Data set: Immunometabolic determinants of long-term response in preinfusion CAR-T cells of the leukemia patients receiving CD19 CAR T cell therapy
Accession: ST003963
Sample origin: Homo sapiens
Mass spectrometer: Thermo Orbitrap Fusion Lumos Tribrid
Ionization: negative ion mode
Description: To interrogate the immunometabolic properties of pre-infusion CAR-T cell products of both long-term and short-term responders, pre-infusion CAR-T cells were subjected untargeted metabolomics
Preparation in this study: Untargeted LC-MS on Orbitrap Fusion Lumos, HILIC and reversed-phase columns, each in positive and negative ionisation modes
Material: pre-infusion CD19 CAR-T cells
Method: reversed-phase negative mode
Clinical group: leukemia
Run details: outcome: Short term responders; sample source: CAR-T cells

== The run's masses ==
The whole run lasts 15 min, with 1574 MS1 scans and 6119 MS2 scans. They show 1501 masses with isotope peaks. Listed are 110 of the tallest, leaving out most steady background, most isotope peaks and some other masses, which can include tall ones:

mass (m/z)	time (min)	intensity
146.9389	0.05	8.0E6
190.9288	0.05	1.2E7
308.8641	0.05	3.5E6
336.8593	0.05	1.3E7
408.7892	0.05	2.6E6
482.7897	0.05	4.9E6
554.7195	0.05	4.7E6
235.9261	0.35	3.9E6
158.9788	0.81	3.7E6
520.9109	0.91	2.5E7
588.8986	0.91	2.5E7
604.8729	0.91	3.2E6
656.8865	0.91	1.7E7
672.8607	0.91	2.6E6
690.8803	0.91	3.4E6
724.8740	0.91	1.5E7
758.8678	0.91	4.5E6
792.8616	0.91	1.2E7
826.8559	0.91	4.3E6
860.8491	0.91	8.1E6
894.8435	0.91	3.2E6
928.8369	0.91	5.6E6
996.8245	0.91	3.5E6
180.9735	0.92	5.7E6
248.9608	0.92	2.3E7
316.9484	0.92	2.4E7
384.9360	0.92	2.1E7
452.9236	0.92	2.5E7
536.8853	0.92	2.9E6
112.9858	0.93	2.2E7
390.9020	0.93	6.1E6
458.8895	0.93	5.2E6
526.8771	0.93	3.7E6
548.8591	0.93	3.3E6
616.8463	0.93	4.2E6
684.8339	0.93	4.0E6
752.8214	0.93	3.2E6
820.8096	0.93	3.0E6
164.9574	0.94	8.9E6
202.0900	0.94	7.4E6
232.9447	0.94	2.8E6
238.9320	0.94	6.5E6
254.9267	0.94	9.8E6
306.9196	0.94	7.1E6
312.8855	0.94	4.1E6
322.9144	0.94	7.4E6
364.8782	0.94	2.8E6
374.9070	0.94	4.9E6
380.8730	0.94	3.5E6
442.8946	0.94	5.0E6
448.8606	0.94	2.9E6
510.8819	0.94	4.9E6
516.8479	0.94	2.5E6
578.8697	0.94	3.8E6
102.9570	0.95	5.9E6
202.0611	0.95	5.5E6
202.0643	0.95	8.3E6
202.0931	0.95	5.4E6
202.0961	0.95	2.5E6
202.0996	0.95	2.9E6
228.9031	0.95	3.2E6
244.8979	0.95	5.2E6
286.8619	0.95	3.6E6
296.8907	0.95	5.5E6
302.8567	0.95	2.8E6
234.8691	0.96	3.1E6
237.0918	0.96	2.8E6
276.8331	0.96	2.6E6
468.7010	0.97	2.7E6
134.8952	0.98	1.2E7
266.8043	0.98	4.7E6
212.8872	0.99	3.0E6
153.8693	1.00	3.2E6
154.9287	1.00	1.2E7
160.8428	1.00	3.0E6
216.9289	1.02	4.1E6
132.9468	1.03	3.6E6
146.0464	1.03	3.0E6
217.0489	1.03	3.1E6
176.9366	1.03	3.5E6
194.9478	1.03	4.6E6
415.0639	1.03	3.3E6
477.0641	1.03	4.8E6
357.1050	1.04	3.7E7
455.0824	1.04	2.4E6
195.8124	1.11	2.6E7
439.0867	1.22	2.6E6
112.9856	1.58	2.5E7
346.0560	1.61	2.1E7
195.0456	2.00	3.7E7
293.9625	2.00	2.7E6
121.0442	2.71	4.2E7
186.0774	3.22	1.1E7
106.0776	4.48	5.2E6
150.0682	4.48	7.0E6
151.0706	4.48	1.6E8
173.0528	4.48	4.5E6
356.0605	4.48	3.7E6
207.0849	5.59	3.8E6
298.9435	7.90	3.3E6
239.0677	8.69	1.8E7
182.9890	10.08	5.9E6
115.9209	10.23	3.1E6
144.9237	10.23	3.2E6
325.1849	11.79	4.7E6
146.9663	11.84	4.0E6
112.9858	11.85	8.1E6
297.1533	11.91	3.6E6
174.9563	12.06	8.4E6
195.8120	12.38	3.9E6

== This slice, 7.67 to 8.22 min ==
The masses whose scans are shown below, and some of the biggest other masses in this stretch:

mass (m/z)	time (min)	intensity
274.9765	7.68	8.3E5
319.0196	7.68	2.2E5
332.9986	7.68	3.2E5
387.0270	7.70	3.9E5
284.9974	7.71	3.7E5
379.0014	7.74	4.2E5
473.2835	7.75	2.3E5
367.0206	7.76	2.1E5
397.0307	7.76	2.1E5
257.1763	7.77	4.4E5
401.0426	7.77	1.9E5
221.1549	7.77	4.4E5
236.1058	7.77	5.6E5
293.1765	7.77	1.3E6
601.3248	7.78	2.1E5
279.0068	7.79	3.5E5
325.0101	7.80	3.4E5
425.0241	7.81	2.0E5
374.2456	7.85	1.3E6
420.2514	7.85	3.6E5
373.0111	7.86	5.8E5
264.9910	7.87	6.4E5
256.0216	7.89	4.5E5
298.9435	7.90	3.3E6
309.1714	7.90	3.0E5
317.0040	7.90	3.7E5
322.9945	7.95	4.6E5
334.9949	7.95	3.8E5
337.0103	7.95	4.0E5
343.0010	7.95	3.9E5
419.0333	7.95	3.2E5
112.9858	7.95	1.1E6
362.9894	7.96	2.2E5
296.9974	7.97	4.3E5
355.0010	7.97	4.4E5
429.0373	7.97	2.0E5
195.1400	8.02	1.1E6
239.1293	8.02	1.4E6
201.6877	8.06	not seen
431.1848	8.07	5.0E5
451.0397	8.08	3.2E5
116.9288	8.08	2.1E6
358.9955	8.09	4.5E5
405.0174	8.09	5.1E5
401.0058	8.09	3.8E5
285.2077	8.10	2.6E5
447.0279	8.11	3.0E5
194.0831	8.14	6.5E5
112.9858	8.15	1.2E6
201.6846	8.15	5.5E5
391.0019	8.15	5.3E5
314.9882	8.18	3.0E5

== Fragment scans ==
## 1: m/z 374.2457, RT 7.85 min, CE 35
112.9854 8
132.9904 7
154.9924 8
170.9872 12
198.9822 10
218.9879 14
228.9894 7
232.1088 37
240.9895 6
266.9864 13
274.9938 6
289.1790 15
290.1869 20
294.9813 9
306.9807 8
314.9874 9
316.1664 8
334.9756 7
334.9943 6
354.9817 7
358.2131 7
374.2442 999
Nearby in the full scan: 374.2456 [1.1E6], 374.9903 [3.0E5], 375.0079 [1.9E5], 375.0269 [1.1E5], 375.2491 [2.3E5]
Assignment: Ion C21H32N3O3-, likely [M-H]- of C21H33N3O3; structure open.

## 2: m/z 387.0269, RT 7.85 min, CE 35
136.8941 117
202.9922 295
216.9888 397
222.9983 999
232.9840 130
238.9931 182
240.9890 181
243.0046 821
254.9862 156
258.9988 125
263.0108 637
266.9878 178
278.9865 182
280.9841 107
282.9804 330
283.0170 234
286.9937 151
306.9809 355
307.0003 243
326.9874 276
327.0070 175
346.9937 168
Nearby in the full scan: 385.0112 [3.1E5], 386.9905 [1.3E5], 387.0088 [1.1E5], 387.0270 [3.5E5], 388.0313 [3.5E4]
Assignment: Ranked ion formulas (unconfirmed): C15H10F3N2O5S- 0.14.

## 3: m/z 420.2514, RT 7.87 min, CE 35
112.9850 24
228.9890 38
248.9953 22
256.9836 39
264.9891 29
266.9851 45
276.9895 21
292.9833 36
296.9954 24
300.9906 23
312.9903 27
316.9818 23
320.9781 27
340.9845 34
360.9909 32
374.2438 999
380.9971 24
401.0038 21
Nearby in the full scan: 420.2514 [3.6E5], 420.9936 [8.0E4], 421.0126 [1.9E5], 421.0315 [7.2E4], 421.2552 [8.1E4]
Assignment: Elutes with scan 1, and together they fit one molecule, C21H33N3O3, as [M-H]- there and [M+HCOO]- here. So this ion is probably C22H34N3O5-.

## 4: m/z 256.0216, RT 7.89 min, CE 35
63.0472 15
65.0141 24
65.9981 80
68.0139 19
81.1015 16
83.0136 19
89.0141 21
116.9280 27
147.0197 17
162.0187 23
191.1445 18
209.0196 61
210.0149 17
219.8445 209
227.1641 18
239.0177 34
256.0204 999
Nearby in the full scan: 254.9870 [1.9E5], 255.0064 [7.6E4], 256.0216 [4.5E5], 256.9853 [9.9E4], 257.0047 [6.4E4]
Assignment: Ion formula C8H6N3O7-; adduct and structure open.

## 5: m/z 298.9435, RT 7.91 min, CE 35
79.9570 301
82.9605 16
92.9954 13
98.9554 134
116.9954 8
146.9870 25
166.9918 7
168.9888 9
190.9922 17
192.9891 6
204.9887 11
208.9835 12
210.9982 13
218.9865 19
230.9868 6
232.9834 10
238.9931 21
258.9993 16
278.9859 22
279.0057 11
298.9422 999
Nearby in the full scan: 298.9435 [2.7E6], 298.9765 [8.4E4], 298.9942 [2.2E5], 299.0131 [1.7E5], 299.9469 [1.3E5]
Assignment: Likely inorganic or metal-containing ion. Estimated probability 0.80.

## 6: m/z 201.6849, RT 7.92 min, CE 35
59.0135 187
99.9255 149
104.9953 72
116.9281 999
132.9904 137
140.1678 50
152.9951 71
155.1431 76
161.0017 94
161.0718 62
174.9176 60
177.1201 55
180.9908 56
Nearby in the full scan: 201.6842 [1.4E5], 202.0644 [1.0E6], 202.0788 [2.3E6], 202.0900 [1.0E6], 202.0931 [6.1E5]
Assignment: Likely inorganic or metal-containing ion. Estimated probability 0.80. The spectrum may be mixed.

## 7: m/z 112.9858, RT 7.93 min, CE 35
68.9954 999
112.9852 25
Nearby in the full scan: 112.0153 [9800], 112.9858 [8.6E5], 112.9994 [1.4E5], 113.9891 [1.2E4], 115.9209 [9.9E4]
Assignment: [M-H]- of C2HF3O2, probably Trifluoroacetic acid, O=C(O)C(F)(F)F. Estimated probability 0.77. Class: Carboxylic acids and derivatives. This scan alone may not settle the call.
Ranked candidates for C2HF3O2 [M-H]-:
  0.77 Trifluoroacetic acid, O=C(O)C(F)(F)F
  0.23 none of these

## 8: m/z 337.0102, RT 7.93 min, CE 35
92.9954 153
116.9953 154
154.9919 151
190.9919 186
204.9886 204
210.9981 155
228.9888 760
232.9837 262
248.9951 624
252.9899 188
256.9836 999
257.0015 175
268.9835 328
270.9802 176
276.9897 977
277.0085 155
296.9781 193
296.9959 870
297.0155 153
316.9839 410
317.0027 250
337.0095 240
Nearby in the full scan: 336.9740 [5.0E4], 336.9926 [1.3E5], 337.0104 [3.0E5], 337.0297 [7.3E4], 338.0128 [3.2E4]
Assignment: Precursor loses HF to 317.0027.

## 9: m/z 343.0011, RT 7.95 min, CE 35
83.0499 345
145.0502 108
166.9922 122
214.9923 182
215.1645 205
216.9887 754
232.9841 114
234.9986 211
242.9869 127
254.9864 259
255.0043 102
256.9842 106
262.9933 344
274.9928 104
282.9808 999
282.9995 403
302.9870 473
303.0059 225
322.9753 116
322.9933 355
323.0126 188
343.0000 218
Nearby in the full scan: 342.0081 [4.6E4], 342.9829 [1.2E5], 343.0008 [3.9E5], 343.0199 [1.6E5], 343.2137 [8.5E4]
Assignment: Likely metal adduct ion. Estimated probability 0.70. The spectrum may be mixed.

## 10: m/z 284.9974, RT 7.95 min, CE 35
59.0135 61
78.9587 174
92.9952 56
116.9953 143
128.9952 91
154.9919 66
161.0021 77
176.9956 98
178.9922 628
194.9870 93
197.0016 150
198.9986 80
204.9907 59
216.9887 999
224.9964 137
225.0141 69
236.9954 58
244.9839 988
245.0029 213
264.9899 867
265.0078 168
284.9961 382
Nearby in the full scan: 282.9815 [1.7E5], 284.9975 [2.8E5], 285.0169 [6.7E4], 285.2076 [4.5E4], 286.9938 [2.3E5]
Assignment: Precursor loses HF to 264.9899.

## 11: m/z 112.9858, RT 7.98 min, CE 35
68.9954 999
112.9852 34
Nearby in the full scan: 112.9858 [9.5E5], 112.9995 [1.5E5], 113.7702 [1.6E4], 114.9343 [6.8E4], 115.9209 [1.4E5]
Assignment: [M-H]- of C2HF3O2, probably Trifluoroacetic acid, O=C(O)C(F)(F)F. Estimated probability 0.77. Class: Carboxylic acids and derivatives. This scan alone may not settle the call.
Ranked candidates for C2HF3O2 [M-H]-:
  0.77 Trifluoroacetic acid, O=C(O)C(F)(F)F
  0.23 none of these

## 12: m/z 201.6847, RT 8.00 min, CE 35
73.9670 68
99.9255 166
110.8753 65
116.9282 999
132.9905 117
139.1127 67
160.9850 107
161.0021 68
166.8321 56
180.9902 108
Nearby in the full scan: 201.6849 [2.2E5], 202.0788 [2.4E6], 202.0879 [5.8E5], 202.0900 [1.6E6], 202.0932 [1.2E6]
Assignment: Likely inorganic or metal-containing ion. Estimated probability 0.80. The spectrum may be mixed.

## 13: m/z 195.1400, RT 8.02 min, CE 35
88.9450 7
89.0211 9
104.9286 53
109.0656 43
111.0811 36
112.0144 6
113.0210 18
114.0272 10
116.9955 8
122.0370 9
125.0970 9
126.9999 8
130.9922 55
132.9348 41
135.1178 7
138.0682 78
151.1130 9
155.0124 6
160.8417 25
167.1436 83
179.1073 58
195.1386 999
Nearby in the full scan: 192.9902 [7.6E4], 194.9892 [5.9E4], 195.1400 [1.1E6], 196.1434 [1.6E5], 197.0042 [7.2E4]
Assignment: Best ion formula, uncertain: C12H19O2-. Estimated probability 0.90.

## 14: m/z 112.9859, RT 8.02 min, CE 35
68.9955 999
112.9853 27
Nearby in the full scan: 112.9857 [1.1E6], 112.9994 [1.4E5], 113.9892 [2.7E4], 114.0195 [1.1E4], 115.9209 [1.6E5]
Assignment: [M-H]- of C2HF3O2, probably Trifluoroacetic acid, O=C(O)C(F)(F)F. Estimated probability 0.77. Class: Carboxylic acids and derivatives. This scan alone may not settle the call.
Ranked candidates for C2HF3O2 [M-H]-:
  0.77 Trifluoroacetic acid, O=C(O)C(F)(F)F
  0.23 none of these

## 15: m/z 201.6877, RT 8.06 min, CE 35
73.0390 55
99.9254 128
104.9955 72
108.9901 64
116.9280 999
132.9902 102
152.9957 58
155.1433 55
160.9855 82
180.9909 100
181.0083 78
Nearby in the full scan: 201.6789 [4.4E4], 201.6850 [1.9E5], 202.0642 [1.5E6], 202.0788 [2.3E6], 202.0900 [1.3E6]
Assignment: Likely inorganic or metal-containing ion. Estimated probability 0.80. The spectrum may be mixed.

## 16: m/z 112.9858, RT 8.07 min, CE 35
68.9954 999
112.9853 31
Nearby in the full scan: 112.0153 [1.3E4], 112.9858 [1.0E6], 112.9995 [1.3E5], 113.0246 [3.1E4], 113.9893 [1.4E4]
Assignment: [M-H]- of C2HF3O2, probably Trifluoroacetic acid, O=C(O)C(F)(F)F. This scan alone may not settle the call. Estimated probability 0.77.
Ranked candidates for C2HF3O2 [M-H]-:
  0.77 Trifluoroacetic acid, O=C(O)C(F)(F)F
  0.23 none of these

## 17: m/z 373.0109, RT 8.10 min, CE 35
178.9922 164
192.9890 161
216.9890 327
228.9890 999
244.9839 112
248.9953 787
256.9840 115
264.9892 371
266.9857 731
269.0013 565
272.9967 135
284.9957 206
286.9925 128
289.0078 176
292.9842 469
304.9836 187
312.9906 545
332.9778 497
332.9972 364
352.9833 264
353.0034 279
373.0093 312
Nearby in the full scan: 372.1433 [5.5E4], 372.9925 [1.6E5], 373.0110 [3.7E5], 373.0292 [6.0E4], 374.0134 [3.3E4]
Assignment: Likely metal adduct ion. Estimated probability 0.61.

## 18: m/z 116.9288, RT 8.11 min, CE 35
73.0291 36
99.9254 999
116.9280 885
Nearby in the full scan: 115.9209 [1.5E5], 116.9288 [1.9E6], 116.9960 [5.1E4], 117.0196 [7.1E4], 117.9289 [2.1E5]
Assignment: Likely inorganic or metal-containing ion. This scan alone may not settle the call. Estimated probability 0.78.

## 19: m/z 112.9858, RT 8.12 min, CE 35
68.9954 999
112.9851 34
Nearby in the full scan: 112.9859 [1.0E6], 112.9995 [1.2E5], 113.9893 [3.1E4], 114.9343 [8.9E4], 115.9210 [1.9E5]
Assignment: [M-H]- of C2HF3O2, probably Trifluoroacetic acid, O=C(O)C(F)(F)F. Estimated probability 0.77. Class: Carboxylic acids and derivatives. This scan alone may not settle the call.
Ranked candidates for C2HF3O2 [M-H]-:
  0.77 Trifluoroacetic acid, O=C(O)C(F)(F)F
  0.23 none of these

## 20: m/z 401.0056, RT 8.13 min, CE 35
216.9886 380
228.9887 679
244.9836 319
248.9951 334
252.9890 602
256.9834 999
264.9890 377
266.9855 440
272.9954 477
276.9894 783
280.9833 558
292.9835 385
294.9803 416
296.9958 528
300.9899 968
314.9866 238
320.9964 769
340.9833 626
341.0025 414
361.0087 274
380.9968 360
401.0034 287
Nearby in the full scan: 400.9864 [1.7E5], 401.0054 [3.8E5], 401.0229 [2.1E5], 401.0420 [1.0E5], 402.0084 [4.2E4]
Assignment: Precursor loses HF to 380.9968, C2H4O2 to 340.9833. The spectrum may be mixed.

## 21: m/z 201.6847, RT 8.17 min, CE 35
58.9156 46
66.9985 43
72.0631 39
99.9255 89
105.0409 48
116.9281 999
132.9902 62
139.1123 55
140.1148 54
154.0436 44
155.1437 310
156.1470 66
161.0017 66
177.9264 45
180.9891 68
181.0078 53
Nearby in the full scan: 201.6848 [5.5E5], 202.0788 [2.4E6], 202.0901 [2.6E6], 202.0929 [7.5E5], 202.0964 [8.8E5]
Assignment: Likely inorganic or metal-containing ion. Estimated probability 0.80. The spectrum may be mixed.

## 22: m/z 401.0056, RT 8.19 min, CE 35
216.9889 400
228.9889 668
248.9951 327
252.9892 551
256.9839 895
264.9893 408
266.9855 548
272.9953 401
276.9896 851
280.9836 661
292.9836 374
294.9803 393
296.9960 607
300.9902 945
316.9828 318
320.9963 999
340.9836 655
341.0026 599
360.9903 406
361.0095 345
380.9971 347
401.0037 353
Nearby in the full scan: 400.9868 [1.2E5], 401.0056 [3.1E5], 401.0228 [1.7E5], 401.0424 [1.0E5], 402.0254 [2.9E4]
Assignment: Precursor loses HF to 380.9971, C2H4O2 to 340.9836. The spectrum may be mixed.

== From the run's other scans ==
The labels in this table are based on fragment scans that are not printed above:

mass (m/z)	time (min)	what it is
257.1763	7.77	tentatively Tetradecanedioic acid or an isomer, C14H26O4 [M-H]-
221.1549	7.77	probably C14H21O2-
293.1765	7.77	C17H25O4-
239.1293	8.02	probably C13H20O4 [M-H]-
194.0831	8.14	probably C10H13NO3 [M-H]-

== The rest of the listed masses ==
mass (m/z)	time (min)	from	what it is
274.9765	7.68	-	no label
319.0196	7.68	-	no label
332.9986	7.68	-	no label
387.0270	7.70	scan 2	no label
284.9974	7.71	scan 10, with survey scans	probably an isotope peak of 283.0014
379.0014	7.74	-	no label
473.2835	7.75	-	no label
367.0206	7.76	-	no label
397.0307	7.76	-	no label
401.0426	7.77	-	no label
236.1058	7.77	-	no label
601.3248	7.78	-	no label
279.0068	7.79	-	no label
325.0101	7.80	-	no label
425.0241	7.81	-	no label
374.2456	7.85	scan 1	probably C21H33N3O3 [M-H]-
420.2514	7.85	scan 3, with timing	probably [M+HCOO]- of the molecule that gives 374.2456 (C21H33N3O3)
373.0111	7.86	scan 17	probably a metal adduct ion
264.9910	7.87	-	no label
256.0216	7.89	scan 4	probably C8H6N3O7-
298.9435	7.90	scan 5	probably an inorganic or metal-containing ion
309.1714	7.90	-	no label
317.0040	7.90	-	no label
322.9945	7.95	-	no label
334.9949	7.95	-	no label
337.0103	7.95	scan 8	no label
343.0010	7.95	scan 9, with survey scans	probably an isotope peak of 341.0047
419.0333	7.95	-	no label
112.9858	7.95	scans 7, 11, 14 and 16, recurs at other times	likely Trifluoroacetic acid, C2HF3O2 [M-H]-, usually a lab contaminant (perhaps background, or a peak's tail)
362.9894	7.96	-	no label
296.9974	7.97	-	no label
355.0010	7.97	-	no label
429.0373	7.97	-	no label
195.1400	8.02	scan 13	tentatively C12H19O2-
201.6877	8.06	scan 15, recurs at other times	probably an inorganic or metal-containing ion (not in the survey scan, so doubtful) (perhaps background, or a peak's tail)
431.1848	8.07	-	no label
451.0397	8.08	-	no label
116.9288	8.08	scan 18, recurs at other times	probably an inorganic or metal-containing ion (perhaps background, or a peak's tail)
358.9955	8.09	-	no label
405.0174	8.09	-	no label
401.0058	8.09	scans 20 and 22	no label
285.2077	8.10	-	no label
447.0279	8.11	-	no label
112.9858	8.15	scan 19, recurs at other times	likely Trifluoroacetic acid, C2HF3O2 [M-H]-, usually a lab contaminant (perhaps background, or a peak's tail)
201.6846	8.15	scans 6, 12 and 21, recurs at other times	probably an inorganic or metal-containing ion (perhaps background, or a peak's tail)
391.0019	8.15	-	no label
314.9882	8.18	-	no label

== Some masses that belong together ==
- At 7.85 min, 2 masses probably come from one molecule, C21H33N3O3: 374.2456 [M-H]- and 420.2514 [M+HCOO]-.